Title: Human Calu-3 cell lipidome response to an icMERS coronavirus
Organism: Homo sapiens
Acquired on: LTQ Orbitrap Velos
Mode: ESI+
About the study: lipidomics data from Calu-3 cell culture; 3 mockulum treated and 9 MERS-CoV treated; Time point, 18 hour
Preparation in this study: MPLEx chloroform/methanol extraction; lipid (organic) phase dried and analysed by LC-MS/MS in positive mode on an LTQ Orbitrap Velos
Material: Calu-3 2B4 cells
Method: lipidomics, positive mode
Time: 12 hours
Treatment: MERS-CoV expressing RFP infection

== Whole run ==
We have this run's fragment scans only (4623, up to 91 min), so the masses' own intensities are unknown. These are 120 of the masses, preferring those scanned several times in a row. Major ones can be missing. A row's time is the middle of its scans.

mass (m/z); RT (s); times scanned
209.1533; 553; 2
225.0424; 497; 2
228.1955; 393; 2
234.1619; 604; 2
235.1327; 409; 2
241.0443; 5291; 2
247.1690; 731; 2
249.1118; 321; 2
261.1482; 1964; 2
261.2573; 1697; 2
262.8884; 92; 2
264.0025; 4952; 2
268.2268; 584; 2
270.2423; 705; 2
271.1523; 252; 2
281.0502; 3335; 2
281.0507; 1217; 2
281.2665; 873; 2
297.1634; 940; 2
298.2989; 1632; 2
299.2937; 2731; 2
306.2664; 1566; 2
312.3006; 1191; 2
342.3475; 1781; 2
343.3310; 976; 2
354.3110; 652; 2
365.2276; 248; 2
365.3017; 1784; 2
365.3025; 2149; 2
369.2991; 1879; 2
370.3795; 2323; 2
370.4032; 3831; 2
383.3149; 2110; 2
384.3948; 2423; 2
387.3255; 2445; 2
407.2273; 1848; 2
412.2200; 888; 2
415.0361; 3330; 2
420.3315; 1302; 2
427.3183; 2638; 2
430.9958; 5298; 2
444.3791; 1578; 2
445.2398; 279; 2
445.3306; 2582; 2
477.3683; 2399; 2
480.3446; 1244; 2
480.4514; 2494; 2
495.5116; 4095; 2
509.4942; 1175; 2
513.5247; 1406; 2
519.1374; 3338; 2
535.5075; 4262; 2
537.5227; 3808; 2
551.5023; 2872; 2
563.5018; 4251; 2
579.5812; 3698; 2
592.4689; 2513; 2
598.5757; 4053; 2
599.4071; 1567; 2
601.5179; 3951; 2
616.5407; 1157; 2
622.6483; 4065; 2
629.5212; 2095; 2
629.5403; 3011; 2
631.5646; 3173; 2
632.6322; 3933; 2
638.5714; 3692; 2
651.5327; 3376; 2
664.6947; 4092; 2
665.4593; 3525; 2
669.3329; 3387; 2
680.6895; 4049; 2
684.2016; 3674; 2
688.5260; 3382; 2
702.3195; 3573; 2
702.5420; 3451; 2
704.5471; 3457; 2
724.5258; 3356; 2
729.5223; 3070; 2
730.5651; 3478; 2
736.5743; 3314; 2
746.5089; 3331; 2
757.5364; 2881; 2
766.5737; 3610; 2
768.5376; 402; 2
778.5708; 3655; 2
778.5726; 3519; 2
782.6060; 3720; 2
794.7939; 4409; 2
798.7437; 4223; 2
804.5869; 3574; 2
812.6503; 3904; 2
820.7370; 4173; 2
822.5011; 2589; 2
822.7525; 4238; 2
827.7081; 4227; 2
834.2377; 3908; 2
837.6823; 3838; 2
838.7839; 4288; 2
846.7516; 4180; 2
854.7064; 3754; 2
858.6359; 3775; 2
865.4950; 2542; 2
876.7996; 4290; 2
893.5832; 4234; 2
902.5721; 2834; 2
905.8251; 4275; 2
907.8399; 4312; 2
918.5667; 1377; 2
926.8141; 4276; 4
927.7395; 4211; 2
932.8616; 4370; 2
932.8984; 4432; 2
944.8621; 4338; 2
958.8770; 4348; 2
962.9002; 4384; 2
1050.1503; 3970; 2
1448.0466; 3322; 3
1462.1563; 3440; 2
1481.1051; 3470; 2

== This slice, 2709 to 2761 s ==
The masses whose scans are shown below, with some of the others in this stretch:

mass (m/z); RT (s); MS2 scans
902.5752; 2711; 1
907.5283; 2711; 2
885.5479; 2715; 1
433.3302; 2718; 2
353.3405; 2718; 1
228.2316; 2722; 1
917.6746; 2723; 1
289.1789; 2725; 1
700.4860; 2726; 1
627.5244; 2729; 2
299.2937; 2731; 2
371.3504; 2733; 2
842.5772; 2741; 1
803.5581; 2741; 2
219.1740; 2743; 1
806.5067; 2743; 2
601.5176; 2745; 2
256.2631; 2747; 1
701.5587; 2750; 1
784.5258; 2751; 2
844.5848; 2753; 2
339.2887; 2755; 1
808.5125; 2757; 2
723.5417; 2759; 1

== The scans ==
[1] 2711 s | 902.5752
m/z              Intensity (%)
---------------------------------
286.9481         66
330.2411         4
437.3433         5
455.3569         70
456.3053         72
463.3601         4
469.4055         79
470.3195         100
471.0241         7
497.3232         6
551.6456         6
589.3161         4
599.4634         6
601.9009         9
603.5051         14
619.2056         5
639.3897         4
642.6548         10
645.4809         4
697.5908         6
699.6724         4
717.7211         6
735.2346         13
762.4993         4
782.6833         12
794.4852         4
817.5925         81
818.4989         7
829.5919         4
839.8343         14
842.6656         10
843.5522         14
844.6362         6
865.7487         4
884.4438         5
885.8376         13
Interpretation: The ion is C47H85NO13P+. This ion alone may not settle the call.

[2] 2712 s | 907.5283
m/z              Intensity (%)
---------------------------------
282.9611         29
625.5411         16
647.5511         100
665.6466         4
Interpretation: Likely formula C47H81O13P ([M+Na]+, ion C47H81NaO13P+). Likely class: Glycerophospholipids. A better scan would help confirm this.
Assigned peaks:
282.9611 C8H5NaO8P+
625.5411 C38H73O6+

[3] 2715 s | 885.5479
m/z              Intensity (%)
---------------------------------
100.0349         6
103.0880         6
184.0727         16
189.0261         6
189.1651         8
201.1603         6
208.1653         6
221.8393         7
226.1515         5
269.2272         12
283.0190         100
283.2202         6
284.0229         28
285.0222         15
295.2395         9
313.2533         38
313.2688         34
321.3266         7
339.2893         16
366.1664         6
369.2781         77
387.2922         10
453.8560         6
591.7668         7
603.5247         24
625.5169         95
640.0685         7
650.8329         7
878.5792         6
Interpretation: Comes out with scan 2, and together they fit one molecule, C47H81O13P, as [M+Na]+ there and [M+H]+ here. The ion is then C47H82O13P+.
Assigned peaks:
269.2272 C20H29+
295.2395 C15H36O3P+
313.2533 C22H33O+
339.2893 C21H39O3+
369.2781 C25H37O2+

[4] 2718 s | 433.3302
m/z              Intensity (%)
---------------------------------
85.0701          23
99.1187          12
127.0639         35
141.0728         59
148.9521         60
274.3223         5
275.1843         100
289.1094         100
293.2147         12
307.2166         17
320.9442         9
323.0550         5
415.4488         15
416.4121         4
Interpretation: Ion formula probably C27H45O4+. A better scan would help confirm this. Much of the strong signal is not assigned to this ion.

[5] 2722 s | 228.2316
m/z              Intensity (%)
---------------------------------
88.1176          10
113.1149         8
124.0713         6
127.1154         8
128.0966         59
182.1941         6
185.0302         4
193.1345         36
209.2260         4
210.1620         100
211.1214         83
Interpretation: Ion formula probably C14H30NO+. Much of the strong signal is not assigned to this ion.

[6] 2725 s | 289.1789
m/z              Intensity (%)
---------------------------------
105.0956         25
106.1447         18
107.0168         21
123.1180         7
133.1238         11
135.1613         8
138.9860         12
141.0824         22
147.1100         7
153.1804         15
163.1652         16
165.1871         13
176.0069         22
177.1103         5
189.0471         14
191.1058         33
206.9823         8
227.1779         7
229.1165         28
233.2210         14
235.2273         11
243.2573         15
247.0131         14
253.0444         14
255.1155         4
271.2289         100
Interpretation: Ion formula probably C18H25O3+. A better scan would help confirm this. Much of the strong signal is not assigned to this ion.

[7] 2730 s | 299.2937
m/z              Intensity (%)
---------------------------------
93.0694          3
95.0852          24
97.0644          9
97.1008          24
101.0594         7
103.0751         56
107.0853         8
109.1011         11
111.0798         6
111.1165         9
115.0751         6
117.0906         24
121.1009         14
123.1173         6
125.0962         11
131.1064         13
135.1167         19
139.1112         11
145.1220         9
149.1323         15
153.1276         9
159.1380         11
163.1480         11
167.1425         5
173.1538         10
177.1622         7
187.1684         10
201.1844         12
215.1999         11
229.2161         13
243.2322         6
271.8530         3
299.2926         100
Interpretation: Likely formula C19H38O2 ([M+H]+, ion C19H39O2+). Likely class: Fatty Acyls.
Assigned peaks:
93.0694 C7H9+
95.0852 C7H11+
97.0644 C6H9O+
97.1008 C7H13+
101.0594 C5H9O2+
103.0751 C5H11O2+
107.0853 C8H11+
109.1011 C8H13+
111.0798 C7H11O+
111.1165 C8H15+
115.0751 C6H11O2+
117.0906 C6H13O2+
121.1009 C9H13+
123.1173 C9H15+
125.0962 C8H13O+
131.1064 C7H15O2+
135.1167 C10H15+
139.1112 C9H15O+
145.1220 C8H17O2+
149.1323 C11H17+
153.1276 C10H17O+
159.1380 C9H19O2+
163.1480 C12H19+
173.1538 C10H21O2+
187.1684 C11H23O2+
201.1844 C12H25O2+ (C7H14 lost)
215.1999 C13H27O2+ (C6H12 lost)
229.2161 C14H29O2+ (C5H10 lost)
243.2322 C15H31O2+ (C4H8 lost)
299.2926 C19H39O2+ (precursor)
Structure candidates for C19H38O2 [M+H]+, most likely first:
Methyl stearate, CCCCCCCCCCCCCCCCCC(=O)OC (47%)
FA 19:0, CCCCCCCCCCCCCCCCCCC(=O)O (3%)
something else (50%)

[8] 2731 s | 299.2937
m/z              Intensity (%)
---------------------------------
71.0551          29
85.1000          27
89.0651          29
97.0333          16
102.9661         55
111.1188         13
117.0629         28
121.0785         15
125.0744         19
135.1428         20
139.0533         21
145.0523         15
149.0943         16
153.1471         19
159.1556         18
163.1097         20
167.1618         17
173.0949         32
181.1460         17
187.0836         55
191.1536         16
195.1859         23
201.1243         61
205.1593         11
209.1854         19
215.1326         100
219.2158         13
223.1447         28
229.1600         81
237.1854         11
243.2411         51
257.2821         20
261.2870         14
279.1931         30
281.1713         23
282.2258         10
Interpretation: Ion formula probably C19H39O2+. Much of the strong signal is not assigned to this ion.

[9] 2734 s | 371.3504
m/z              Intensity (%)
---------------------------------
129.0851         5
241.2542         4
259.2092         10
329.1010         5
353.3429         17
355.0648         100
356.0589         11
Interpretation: Ion formula probably C23H47O3+. A better scan would help confirm this. Much of the strong signal is not assigned to this ion.

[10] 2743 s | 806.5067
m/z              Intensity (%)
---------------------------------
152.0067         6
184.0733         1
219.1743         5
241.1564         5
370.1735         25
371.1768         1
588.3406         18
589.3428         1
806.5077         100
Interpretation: Tentatively CC(C)Cc1cc(Cn2c(=O)n(Cc3cc(CC(C)C)c(O)c(C(C)(C)C)c3)c(=O)n(Cc3cc(CC(C)C)c(O)c(C(C)(C)C)c3)c2=O)cc(C(C)(C)C)c1O or a related isomer (C48H69N3O6, [M+Na]+). Likely class: Benzene and substituted derivatives.
Assigned peaks:
152.0067 C3H3N3NaO3+
219.1743 C15H23O+
241.1564 C15H22NaO+
370.1735 C18H25N3NaO4+
806.5077 C48H69N3NaO6+ (precursor)

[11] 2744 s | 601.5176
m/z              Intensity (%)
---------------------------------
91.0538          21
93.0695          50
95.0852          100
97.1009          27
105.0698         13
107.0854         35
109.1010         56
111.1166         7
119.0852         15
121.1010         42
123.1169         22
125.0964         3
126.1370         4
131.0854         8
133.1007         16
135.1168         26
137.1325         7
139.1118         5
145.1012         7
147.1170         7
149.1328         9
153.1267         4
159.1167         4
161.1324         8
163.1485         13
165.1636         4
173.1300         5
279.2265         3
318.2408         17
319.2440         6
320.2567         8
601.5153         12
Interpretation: Likely formula C39H70O5 ([M+H-H2O]+, ion C39H69O4+). Likely class: Glycerolipids.
Assigned peaks:
91.0538 C7H7+
93.0695 C7H9+
95.0852 C7H11+
97.1009 C7H13+
105.0698 C8H9+
107.0854 C8H11+
109.1010 C8H13+
111.1166 C8H15+
119.0852 C9H11+
121.1010 C9H13+
123.1169 C9H15+
131.0854 C10H11+
133.1007 C10H13+
135.1168 C10H15+
137.1325 C10H17+
139.1118 C9H15O+
145.1012 C11H13+
147.1170 C11H15+
149.1328 C11H17+
159.1167 C12H15+
161.1324 C12H17+
163.1485 C12H19+
165.1636 C12H21+
601.5153 C39H69O4+ (precursor)

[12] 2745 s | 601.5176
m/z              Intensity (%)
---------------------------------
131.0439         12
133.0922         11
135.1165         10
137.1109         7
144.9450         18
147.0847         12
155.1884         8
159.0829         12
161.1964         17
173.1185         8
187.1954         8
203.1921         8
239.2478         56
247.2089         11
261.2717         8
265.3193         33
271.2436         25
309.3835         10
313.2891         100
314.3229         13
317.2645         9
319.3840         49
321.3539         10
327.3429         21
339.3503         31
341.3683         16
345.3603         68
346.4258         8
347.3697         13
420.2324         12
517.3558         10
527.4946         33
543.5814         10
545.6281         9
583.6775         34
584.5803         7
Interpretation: Ion formula probably C39H69O4+.

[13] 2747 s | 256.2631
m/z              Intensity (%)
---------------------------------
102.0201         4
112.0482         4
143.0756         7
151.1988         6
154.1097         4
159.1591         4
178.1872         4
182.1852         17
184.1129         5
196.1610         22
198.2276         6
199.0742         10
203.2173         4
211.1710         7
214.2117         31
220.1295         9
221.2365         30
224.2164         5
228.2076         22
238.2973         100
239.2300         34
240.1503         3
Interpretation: Ion formula probably C16H34NO+. Much of the strong signal is not assigned to this ion.

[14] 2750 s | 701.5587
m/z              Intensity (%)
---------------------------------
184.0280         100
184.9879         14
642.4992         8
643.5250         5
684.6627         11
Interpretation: Ion formula probably C39H78N2O6P+. A better scan would help confirm this.
Assigned peaks:
184.0280 C8H9O3P+•
184.9879 C6H4NO4P+•

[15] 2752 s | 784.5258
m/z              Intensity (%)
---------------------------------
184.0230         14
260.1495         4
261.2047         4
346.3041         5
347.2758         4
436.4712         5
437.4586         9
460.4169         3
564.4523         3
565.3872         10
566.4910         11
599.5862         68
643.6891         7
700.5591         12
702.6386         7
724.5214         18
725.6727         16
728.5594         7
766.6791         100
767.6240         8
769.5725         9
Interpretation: Ion formula probably C48H70N3O6+. This ion alone may not settle the call. Much of the strong signal is not assigned to this ion.

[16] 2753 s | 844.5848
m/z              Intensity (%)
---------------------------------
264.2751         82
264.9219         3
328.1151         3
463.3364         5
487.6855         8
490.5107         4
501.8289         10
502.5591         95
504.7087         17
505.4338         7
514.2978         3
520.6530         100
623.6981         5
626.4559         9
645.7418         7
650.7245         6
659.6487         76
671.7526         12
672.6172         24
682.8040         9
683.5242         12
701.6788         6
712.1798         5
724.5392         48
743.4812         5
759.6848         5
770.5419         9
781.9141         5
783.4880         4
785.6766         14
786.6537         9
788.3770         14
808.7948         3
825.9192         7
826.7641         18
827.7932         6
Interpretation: Ion formula probably C49H83NO8P+. A better scan would help confirm this.

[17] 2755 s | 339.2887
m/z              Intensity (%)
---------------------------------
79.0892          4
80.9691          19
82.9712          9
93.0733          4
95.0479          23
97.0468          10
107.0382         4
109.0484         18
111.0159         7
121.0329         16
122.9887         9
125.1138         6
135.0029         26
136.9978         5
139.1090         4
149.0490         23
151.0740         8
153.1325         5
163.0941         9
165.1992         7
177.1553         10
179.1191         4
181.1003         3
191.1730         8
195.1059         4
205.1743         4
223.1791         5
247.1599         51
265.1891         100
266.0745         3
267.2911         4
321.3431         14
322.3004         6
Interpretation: Ion formula probably C21H39O3+. A better scan would help confirm this. Much of the strong signal is not assigned to this ion.

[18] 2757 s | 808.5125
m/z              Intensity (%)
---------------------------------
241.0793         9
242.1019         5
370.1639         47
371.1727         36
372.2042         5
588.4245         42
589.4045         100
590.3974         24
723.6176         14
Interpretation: Ion formula probably C48H69N3NaO6+. What was isolated is the M+2 isotope of that ion.

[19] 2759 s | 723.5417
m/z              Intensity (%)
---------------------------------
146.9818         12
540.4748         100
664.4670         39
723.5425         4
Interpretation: A weak lead: SM 34:2;O2, C39H77N2O6P, [M+Na]+.
Assigned peaks:
146.9818 C2H5NaO4P+
540.4748 C34H63NNaO2+
664.4670 C36H68NNaO6P+ (C3H9N lost)
723.5425 C39H77N2NaO6P+ (precursor)

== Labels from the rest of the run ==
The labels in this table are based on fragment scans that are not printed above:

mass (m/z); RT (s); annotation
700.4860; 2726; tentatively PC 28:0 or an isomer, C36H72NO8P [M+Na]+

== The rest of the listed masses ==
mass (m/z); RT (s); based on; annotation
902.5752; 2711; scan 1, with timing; probably [M+NH4]+ of the molecule that gives 907.5283 (C47H81O13P)
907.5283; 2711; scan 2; probably C47H81O13P [M+Na]+
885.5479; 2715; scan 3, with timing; probably [M+H]+ of the molecule that gives 907.5283 (C47H81O13P)
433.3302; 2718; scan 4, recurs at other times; tentatively C27H45O4+ (the spectrum may be mixed) (perhaps background, or a peak's tail)
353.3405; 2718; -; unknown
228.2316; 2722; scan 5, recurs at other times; tentatively C14H30NO+ (the spectrum may be mixed) (perhaps background, or a peak's tail)
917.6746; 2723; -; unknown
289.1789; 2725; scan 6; tentatively C18H25O3+ (the spectrum may be mixed)
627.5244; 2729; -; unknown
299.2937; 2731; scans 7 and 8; probably C19H38O2 [M+H]+
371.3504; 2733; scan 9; tentatively C23H47O3+ (the spectrum may be mixed)
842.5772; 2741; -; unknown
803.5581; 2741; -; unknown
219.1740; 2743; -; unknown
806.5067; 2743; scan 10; tentatively CC(C)Cc1cc(Cn2c(=O)n(Cc3cc(CC(C)C)c(O)c(C(C)(C)C)c3)c(=O)n(Cc3cc(CC(C)C)c(O)c(C(C)(C)C)c3)c2=O)cc(C(C)(C)C)c1O or an isomer, C48H69N3O6 [M+Na]+, usually a lab contaminant
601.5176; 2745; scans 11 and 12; probably C39H70O5 [M+H-H2O]+
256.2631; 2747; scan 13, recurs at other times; tentatively C16H34NO+ (the spectrum may be mixed) (perhaps background, or a peak's tail)
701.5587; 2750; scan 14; tentatively C39H78N2O6P+
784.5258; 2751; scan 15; tentatively C48H70N3O6+ (the spectrum may be mixed)
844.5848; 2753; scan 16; tentatively C49H83NO8P+
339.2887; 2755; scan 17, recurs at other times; tentatively C21H39O3+ (the spectrum may be mixed) (perhaps background, or a peak's tail)
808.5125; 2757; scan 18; perhaps an isotope peak of C48H69N3NaO6+
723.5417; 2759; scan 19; tentatively SM 34:2;O2, C39H77N2O6P [M+Na]+

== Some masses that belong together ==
- At 2711 s, 3 masses probably come from one molecule, C47H81O13P: 907.5283 [M+Na]+, 885.5479 [M+H]+ and 902.5752 [M+NH4]+.